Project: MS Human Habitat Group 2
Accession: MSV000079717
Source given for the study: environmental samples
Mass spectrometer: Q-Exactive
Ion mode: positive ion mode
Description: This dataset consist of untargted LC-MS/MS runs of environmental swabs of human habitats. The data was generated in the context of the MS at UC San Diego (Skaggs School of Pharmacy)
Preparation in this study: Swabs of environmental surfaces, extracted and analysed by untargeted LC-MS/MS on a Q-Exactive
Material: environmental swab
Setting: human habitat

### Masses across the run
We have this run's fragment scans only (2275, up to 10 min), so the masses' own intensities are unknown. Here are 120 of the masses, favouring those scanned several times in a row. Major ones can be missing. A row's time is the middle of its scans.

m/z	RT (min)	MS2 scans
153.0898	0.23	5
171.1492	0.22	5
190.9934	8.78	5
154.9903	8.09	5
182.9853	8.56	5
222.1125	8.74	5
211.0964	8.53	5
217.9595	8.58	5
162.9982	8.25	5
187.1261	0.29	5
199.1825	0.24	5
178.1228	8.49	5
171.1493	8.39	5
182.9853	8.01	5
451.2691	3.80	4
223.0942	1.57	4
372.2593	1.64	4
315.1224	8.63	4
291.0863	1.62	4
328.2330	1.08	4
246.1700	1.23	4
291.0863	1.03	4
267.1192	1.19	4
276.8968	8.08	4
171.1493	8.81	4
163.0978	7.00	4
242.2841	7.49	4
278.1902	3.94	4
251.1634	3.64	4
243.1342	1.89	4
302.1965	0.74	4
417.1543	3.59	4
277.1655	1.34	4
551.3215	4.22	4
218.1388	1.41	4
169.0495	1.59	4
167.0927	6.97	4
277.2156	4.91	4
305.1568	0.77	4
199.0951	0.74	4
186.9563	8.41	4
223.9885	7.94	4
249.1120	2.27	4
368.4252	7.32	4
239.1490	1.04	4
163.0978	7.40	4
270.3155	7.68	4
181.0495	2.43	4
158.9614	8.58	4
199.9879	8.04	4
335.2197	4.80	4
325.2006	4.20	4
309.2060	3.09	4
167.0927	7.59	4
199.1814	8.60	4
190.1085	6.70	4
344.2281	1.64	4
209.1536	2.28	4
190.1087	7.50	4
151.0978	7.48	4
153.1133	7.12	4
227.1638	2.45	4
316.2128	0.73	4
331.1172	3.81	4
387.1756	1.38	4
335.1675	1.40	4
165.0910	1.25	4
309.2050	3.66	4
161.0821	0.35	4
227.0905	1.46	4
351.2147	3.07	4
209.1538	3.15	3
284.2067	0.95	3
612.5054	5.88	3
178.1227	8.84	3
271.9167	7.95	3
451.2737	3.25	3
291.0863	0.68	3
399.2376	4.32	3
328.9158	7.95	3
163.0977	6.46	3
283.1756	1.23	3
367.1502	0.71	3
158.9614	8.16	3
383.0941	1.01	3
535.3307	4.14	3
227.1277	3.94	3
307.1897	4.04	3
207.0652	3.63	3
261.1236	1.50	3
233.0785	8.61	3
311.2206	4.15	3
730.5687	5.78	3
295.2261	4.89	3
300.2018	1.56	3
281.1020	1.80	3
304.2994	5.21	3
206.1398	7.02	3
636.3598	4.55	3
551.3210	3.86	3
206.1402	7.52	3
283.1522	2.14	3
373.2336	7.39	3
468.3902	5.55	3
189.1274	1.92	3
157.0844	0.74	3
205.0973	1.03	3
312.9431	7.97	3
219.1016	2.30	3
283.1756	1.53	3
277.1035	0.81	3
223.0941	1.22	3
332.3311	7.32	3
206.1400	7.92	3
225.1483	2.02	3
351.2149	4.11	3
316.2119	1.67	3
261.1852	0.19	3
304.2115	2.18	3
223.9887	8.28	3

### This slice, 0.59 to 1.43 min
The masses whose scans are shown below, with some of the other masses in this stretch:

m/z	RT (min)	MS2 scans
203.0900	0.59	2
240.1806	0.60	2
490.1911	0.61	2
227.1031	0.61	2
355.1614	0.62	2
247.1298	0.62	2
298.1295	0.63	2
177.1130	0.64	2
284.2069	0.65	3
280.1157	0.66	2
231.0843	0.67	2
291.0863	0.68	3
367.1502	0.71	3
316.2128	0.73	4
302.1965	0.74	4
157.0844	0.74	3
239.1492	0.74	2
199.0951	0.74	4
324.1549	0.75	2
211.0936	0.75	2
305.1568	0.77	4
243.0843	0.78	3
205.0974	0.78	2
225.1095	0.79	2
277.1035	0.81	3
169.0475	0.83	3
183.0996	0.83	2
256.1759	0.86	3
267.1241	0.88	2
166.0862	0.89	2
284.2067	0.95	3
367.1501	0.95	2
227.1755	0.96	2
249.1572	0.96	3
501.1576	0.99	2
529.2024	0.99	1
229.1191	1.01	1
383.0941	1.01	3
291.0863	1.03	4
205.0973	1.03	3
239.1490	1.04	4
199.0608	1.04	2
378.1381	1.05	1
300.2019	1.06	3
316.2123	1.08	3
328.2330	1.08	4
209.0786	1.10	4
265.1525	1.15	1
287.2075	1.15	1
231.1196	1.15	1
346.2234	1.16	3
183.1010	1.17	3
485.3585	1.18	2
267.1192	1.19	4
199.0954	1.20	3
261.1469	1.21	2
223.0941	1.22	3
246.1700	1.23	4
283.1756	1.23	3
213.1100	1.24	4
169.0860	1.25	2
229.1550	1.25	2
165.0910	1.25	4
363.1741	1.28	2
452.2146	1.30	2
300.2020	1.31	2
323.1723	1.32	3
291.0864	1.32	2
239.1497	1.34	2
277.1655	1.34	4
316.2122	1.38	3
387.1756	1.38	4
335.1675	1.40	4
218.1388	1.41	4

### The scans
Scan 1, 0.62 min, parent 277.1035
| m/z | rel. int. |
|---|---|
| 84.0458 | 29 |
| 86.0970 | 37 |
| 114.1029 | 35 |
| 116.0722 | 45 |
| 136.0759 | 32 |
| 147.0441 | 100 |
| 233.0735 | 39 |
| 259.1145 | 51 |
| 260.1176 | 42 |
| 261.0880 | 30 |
Fragments with one fitting formula: 86.0970 C5H12N+. Often a marker: 86.0970 (leucine or isoleucine immonium); isomers are possible.

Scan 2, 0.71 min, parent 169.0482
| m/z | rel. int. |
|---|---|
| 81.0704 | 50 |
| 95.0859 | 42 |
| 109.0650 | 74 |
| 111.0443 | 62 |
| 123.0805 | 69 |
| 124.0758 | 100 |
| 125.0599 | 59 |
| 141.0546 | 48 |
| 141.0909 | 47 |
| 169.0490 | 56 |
Neutral losses: CO to 141.0546. Fragments with one fitting formula: 125.0599 C7H9O2+, 111.0443 C6H7O2+, 109.0650 C7H9O+, 81.0704 C6H9+.

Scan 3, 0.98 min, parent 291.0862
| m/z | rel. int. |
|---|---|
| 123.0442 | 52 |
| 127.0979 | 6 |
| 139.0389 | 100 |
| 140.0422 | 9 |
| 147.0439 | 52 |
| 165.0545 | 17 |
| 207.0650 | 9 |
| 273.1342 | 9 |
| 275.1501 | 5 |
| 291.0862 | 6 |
C15H14O6, seen as [M+H]+. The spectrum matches epicatechin, Oc1cc(O)c2c(c1)OC(c1ccc(O)c(O)c1)C(O)C2 (MSI level 2). The isomer 3`,4,4`,5,7-Pentahydroxyflavan (Oc1cc(O)c2c(c1)OC(c1ccc(O)c(O)c1)CC2O) fits about as well.

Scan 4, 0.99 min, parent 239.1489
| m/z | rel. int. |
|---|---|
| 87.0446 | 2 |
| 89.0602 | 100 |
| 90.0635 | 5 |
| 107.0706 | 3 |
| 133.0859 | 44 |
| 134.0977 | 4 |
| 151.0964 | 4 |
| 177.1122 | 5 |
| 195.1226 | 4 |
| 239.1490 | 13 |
Ion formula C10H23O6+; adduct and structure open. Class: Organooxygen compounds. Possibly formed in the source.

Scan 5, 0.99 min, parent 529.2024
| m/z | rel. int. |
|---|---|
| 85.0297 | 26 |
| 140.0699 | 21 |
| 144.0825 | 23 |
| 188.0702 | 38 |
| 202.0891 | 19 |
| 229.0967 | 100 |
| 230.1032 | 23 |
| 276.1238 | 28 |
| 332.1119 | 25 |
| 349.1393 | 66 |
Likely formula C23H32N2O12 ([M+H]+, ion C23H33N2O12+).

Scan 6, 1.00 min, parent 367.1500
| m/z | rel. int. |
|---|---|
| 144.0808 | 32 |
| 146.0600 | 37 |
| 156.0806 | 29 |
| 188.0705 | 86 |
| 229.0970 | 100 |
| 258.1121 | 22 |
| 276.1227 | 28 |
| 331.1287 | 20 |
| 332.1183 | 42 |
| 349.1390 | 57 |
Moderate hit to 1-beta-D-Glucopyranosyl-L-tryptophan, NC(Cc1cn(C2OC(CO)C(O)C(O)C2O)c2ccccc12)C(=O)O; C17H22N2O7 as [M+H]+. The formula is firmer than the structure.

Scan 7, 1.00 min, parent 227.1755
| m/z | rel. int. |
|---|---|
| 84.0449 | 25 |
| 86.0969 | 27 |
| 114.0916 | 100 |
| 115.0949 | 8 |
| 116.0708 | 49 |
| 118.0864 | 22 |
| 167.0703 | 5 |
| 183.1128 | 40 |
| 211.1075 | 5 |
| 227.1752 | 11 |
Ion formula C12H23N2O2+; adduct and structure open.

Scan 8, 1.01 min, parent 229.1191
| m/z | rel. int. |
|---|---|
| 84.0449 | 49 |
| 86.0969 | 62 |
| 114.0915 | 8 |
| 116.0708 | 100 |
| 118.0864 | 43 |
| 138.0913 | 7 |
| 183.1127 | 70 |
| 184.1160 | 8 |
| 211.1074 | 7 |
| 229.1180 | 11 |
C10H16N2O4, [M+H]+: Pyroglutamylvaline or an isomer (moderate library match). CC(C)C(NC(=O)C1CCC(=O)N1)C(=O)O

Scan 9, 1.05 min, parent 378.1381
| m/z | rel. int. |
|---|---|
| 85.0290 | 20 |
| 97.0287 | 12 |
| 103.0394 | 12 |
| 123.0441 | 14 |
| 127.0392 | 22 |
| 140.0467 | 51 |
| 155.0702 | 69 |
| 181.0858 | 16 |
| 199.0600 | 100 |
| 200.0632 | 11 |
Glucosyringic acid, COc1cc(C(=O)O)cc(OC)c1OC1OC(CO)C(O)C(O)C1O or a close isomer (C15H20O10, [M+NH4]+). Class: Tannins.
Possible structures for C15H20O10 [M+NH4]+ (probability): Glucosyringic acid, COc1cc(C(=O)O)cc(OC)c1OC1OC(CO)C(O)C(O)C1O 0.39; Benzoic acid + 1O, 2MeO, O-Hex, COc1cc(C(=O)OC2OC(CO)C(O)C(O)C2O)cc(OC)c1O 0.12; not listed 0.49

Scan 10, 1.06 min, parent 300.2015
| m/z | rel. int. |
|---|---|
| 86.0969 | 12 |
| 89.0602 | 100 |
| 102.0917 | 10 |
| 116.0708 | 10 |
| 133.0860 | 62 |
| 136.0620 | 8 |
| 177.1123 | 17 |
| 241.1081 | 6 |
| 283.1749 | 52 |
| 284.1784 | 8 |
Hexaethylene glycol, OCCOCCOCCOCCOCCOCCO; C12H26O7, [M+NH4]+. No standard was run. Class: Organooxygen compounds.
Possible structures for C12H26O7 [M+NH4]+ (probability): Hexaethylene glycol, OCCOCCOCCOCCOCCOCCO 0.91; not listed 0.09

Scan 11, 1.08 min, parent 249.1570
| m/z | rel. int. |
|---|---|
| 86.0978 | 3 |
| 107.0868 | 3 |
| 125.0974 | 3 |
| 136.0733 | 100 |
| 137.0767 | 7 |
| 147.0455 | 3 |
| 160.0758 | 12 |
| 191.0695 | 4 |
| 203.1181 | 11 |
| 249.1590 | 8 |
Ion formula C12H22N2NaO2+; adduct and structure open. This ion alone may not settle the call.

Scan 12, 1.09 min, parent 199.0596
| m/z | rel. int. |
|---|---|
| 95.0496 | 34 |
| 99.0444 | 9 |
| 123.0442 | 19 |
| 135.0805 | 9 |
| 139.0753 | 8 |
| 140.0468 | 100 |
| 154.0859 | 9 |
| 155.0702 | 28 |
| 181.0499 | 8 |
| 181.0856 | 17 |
Level 3: C9H10O5 | [M+H]+ | Syringic acid or isomer | COc1cc(C(=O)O)cc(OC)c1O

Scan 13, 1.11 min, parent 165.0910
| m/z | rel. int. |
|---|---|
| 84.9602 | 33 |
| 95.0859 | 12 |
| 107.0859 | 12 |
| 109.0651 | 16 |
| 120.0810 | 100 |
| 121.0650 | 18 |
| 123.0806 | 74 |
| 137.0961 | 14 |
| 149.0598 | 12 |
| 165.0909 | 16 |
Neutral losses: CO to 137.0961. Fragments with one fitting formula: 137.0961 C9H13O+, 121.0650 C8H9O+, 120.0810 C8H10N+, 109.0651 C7H9O+, 107.0859 C8H11+. Often a marker: 120.0810 (phenylalanine immonium); isomers are possible.

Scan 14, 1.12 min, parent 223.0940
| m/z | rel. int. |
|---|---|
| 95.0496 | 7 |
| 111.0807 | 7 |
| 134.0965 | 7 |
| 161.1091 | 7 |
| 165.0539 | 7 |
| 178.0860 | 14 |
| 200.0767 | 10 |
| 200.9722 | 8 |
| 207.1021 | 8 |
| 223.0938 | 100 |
Fragments with one fitting formula: 111.0807 C7H11O+, 95.0496 C6H7O+.

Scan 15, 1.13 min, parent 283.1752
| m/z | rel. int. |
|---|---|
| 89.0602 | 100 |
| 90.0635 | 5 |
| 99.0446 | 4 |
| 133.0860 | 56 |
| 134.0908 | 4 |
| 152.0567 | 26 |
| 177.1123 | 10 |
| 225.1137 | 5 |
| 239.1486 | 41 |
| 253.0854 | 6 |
[M+H]+ of C12H26O7, probably Hexaethylene glycol, OCCOCCOCCOCCOCCOCCO. Class: Organooxygen compounds. A better scan would help confirm this.
Possible structures for C12H26O7 [M+H]+ (probability): Hexaethylene glycol, OCCOCCOCCOCCOCCOCCO 0.82; not listed 0.18

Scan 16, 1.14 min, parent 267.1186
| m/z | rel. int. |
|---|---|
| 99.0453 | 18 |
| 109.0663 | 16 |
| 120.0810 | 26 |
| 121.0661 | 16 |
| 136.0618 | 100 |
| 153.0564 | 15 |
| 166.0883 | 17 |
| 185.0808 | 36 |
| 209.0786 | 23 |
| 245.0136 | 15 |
No annotation.

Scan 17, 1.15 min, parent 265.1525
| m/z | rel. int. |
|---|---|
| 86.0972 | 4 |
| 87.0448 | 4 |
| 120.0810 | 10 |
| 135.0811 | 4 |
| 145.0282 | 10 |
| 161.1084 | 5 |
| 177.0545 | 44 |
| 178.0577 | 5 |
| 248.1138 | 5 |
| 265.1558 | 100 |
Fragments with one fitting formula: 87.0448 C4H7O2+, 86.0972 C5H12N+.

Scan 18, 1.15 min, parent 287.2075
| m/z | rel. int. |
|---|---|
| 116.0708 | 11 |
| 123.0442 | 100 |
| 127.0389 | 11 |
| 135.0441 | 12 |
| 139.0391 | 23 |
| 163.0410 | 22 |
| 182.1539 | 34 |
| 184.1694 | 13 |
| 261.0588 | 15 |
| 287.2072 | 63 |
Fragments with one fitting formula: 116.0708 C5H10NO2+.

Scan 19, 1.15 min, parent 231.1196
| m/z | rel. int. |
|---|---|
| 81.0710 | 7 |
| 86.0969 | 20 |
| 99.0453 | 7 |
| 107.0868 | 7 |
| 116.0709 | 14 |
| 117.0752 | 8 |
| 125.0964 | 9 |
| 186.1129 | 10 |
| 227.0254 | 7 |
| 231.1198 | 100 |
Unassigned.

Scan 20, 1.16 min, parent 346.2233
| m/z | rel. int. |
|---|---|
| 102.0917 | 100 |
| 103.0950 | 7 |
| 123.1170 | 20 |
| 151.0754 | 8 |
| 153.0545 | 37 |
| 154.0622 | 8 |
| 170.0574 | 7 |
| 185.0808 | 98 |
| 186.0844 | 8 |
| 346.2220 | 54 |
Likely formula C17H31NO6 ([M+H]+, ion C17H32NO6+). A better scan would help confirm this.
Possible structures for C17H31NO6 [M+H]+ (probability): CC1(C)CC(OC(=O)CCC(=O)OCCO)CC(C)(C)N1CCO (in silico) 0.14; CC1(C)CC(OCCOC(=O)CCC(=O)O)CC(C)(C)N1CCO (in silico) 0.05; not listed 0.81

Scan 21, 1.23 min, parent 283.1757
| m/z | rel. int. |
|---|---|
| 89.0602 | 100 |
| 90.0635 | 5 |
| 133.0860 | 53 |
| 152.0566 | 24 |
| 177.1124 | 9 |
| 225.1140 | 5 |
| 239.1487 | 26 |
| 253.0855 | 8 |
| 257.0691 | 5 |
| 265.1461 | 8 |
[M+H]+ of C12H26O7, probably Hexaethylene glycol, OCCOCCOCCOCCOCCOCCO. Class: Organooxygen compounds. A better scan would help confirm this.
Possible structures for C12H26O7 [M+H]+ (probability): Hexaethylene glycol, OCCOCCOCCOCCOCCOCCO 0.79; not listed 0.21

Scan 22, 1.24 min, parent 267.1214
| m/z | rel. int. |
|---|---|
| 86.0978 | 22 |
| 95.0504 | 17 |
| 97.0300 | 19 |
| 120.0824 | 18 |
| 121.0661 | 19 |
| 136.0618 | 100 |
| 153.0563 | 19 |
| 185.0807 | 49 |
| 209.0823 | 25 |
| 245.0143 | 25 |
Fragments with one fitting formula: 136.0618 C5H6N5+. Often a marker: 136.0618 (protonated adenine); isomers are possible.

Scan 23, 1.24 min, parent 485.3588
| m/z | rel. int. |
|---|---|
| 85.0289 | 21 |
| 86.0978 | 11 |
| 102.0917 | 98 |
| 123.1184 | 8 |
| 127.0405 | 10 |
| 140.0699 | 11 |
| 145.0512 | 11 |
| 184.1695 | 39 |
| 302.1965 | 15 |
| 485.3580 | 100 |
Likely formula C26H48N2O6 ([M+H]+, ion C26H49N2O6+). A better scan would help confirm this.
Possible structures for C26H48N2O6 [M+H]+ (probability): CC1(C)CC(OC(=O)CCC(=O)OC2CC(C)(C)N(CCO)C(C)(C)C2)CC(C)(C)N1CCO 0.18; not listed 0.82

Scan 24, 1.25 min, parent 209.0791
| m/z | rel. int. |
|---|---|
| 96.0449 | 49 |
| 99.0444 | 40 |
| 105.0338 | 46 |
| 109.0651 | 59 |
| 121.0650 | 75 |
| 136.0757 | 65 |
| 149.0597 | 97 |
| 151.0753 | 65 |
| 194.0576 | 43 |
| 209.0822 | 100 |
Tentative composition C11H13O4+.

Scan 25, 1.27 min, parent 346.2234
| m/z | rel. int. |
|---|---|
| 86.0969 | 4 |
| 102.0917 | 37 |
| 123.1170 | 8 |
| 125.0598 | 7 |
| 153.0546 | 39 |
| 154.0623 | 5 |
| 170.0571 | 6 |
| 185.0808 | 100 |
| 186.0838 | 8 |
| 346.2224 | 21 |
Likely formula C17H31NO6 ([M+H]+, ion C17H32NO6+). A better scan would help confirm this.
Possible structures for C17H31NO6 [M+H]+ (probability): CC1(C)CC(OC(=O)CCC(=O)OCCO)CC(C)(C)N1CCO (in silico) 0.13; CC1(C)CC(OCCOC(=O)CCC(=O)O)CC(C)(C)N1CCO (in silico) 0.04; not listed 0.83

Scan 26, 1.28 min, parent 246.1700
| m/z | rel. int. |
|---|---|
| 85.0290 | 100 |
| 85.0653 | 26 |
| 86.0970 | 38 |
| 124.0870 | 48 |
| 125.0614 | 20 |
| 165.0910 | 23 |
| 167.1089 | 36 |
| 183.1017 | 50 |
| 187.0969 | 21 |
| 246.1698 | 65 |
Tentative composition C12H24NO4+.

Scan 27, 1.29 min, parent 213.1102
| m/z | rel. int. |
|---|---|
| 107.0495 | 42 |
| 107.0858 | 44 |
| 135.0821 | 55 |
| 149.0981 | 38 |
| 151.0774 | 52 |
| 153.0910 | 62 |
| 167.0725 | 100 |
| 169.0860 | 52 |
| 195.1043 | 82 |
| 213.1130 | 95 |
No annotation.

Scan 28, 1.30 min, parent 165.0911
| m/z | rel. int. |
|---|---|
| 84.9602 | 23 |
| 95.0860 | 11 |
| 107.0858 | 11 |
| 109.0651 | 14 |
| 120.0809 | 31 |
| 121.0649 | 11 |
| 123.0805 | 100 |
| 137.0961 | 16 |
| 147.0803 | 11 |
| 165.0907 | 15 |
Neutral losses: H2O to 147.0803, CO to 137.0961. Fragments with one fitting formula: 121.0649 C8H9O+, 120.0809 C8H10N+, 109.0651 C7H9O+, 107.0858 C8H11+, 95.0860 C7H11+. Often a marker: 120.0809 (phenylalanine immonium); isomers are possible.

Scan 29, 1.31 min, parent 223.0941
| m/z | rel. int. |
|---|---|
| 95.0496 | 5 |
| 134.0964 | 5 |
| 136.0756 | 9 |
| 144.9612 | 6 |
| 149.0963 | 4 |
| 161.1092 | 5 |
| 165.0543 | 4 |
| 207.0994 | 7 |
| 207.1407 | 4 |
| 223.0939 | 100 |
Fragments with one fitting formula: 95.0496 C6H7O+.

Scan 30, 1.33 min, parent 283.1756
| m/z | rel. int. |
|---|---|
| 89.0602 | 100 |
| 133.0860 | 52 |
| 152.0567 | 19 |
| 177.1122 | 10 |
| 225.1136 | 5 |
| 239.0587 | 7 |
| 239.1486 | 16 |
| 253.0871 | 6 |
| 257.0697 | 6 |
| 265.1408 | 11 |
[M+H]+ of C12H26O7, probably Hexaethylene glycol, OCCOCCOCCOCCOCCOCCO. Class: Organooxygen compounds. A better scan would help confirm this.
Possible structures for C12H26O7 [M+H]+ (probability): Hexaethylene glycol, OCCOCCOCCOCCOCCOCCO 0.81; not listed 0.19

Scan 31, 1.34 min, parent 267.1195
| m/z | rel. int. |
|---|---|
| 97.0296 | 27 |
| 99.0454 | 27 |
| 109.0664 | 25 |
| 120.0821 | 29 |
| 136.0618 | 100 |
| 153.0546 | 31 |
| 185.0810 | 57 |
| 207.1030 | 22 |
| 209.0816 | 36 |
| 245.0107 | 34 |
No confident match or formula.

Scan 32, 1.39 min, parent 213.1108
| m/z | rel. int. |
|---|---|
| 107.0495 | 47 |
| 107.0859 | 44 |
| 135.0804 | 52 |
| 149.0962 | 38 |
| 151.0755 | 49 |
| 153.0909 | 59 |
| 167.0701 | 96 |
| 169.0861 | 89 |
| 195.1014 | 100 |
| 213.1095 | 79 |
Neutral losses: H2O to 195.1014, C2H6O to 167.0701, C2H4O2 to 153.0909. Fragments with one fitting formula: 149.0962 C10H13O+, 107.0859 C8H11+, 107.0495 C7H7O+.

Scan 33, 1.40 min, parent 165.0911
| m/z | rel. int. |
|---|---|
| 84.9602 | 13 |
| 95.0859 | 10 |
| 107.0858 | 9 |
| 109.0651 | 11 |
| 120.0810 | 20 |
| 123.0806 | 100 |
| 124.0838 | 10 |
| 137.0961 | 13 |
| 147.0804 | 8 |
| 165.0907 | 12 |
Tentative formulas, best first: C10H13O2+ 0.86. Neutral losses: CO to 137.0961. Fragments with one fitting formula: 109.0651 C7H9O+, 107.0858 C8H11+, 95.0859 C7H11+.

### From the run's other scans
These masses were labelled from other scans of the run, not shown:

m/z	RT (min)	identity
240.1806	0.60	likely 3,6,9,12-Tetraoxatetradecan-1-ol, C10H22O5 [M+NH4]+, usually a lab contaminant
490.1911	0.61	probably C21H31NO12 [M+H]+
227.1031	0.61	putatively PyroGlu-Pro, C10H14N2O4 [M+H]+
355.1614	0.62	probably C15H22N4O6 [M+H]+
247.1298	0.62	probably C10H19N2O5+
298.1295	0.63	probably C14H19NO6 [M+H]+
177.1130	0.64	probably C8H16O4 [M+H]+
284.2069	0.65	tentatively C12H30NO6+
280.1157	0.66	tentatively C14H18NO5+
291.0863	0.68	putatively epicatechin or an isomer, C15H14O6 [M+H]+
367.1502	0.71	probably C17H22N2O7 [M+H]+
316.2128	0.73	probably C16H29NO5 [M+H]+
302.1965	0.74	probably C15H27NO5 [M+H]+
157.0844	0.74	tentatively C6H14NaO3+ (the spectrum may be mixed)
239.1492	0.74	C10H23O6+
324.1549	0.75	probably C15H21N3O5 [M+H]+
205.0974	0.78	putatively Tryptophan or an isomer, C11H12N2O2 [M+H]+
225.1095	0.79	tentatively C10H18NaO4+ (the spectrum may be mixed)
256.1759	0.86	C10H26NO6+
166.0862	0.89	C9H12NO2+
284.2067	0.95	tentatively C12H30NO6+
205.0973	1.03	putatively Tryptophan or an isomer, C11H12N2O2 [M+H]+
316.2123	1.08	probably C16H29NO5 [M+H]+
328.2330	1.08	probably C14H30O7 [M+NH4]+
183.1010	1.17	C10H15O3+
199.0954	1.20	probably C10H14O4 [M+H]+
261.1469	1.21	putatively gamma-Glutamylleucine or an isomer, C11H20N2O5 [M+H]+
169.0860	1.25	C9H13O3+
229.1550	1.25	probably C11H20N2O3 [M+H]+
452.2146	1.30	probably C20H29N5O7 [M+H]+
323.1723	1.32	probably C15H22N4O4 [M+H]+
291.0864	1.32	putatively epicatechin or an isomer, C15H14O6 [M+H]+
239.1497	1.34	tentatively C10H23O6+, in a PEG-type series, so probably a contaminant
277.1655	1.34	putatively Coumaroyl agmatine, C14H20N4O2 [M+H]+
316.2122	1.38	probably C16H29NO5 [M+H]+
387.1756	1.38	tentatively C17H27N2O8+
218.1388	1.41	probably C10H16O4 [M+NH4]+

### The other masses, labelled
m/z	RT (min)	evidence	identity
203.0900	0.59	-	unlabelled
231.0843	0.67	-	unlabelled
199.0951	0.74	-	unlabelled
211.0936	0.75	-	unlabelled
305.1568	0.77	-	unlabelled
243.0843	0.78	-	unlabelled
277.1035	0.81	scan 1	unlabelled
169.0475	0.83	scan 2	unlabelled
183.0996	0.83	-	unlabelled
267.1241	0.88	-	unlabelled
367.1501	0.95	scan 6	tentatively 1-beta-D-Glucopyranosyl-L-tryptophan or an isomer, C17H22N2O7 [M+H]+
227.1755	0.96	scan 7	C12H23N2O2+
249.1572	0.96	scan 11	probably C12H22N2NaO2+
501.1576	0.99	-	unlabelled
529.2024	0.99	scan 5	probably C23H32N2O12 [M+H]+
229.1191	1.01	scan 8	tentatively Pyroglutamylvaline or an isomer, C10H16N2O4 [M+H]+
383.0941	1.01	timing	probably [M+Na]+ of the molecule that gives 378.1381 (Glucosyringic acid or an isomer)
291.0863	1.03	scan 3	putatively epicatechin or an isomer, C15H14O6 [M+H]+
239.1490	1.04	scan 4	C10H23O6+, in a PEG-type series, so probably a contaminant
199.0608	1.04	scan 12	tentatively Syringic acid or an isomer, C9H10O5 [M+H]+
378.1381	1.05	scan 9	Glucosyringic acid or an isomer, C15H20O10 [M+NH4]+
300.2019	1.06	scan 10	Hexaethylene glycol, C12H26O7 [M+NH4]+, usually a lab contaminant
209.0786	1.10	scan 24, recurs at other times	tentatively C11H13O4+ (perhaps background, or a peak's tail)
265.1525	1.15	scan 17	unlabelled
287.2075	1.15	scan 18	unlabelled
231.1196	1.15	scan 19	unlabelled
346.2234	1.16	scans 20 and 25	probably C17H31NO6 [M+H]+
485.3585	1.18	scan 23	probably C26H48N2O6 [M+H]+
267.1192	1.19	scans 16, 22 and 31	unlabelled
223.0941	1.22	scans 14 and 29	unlabelled
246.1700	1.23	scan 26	tentatively C12H24NO4+
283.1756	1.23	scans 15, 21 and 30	likely Hexaethylene glycol, C12H26O7 [M+H]+, usually a lab contaminant
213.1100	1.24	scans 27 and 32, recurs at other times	unlabelled (perhaps background, or a peak's tail)
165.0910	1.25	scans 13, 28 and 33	unlabelled
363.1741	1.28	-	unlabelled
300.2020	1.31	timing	probably [M+NH4]+ of the molecule that gives 283.1756 (likely Hexaethylene glycol), usually a lab contaminant
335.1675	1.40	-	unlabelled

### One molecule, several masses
- At 1.05 min, 2 masses probably come from one molecule, Glucosyringic acid or an isomer (C15H20O10): 378.1381 [M+NH4]+ and 383.0941 [M+Na]+.
- At 1.23 min, 2 masses probably come from one molecule, likely Hexaethylene glycol (C12H26O7), usually a lab contaminant: 283.1756 [M+H]+ and 300.2020 [M+NH4]+.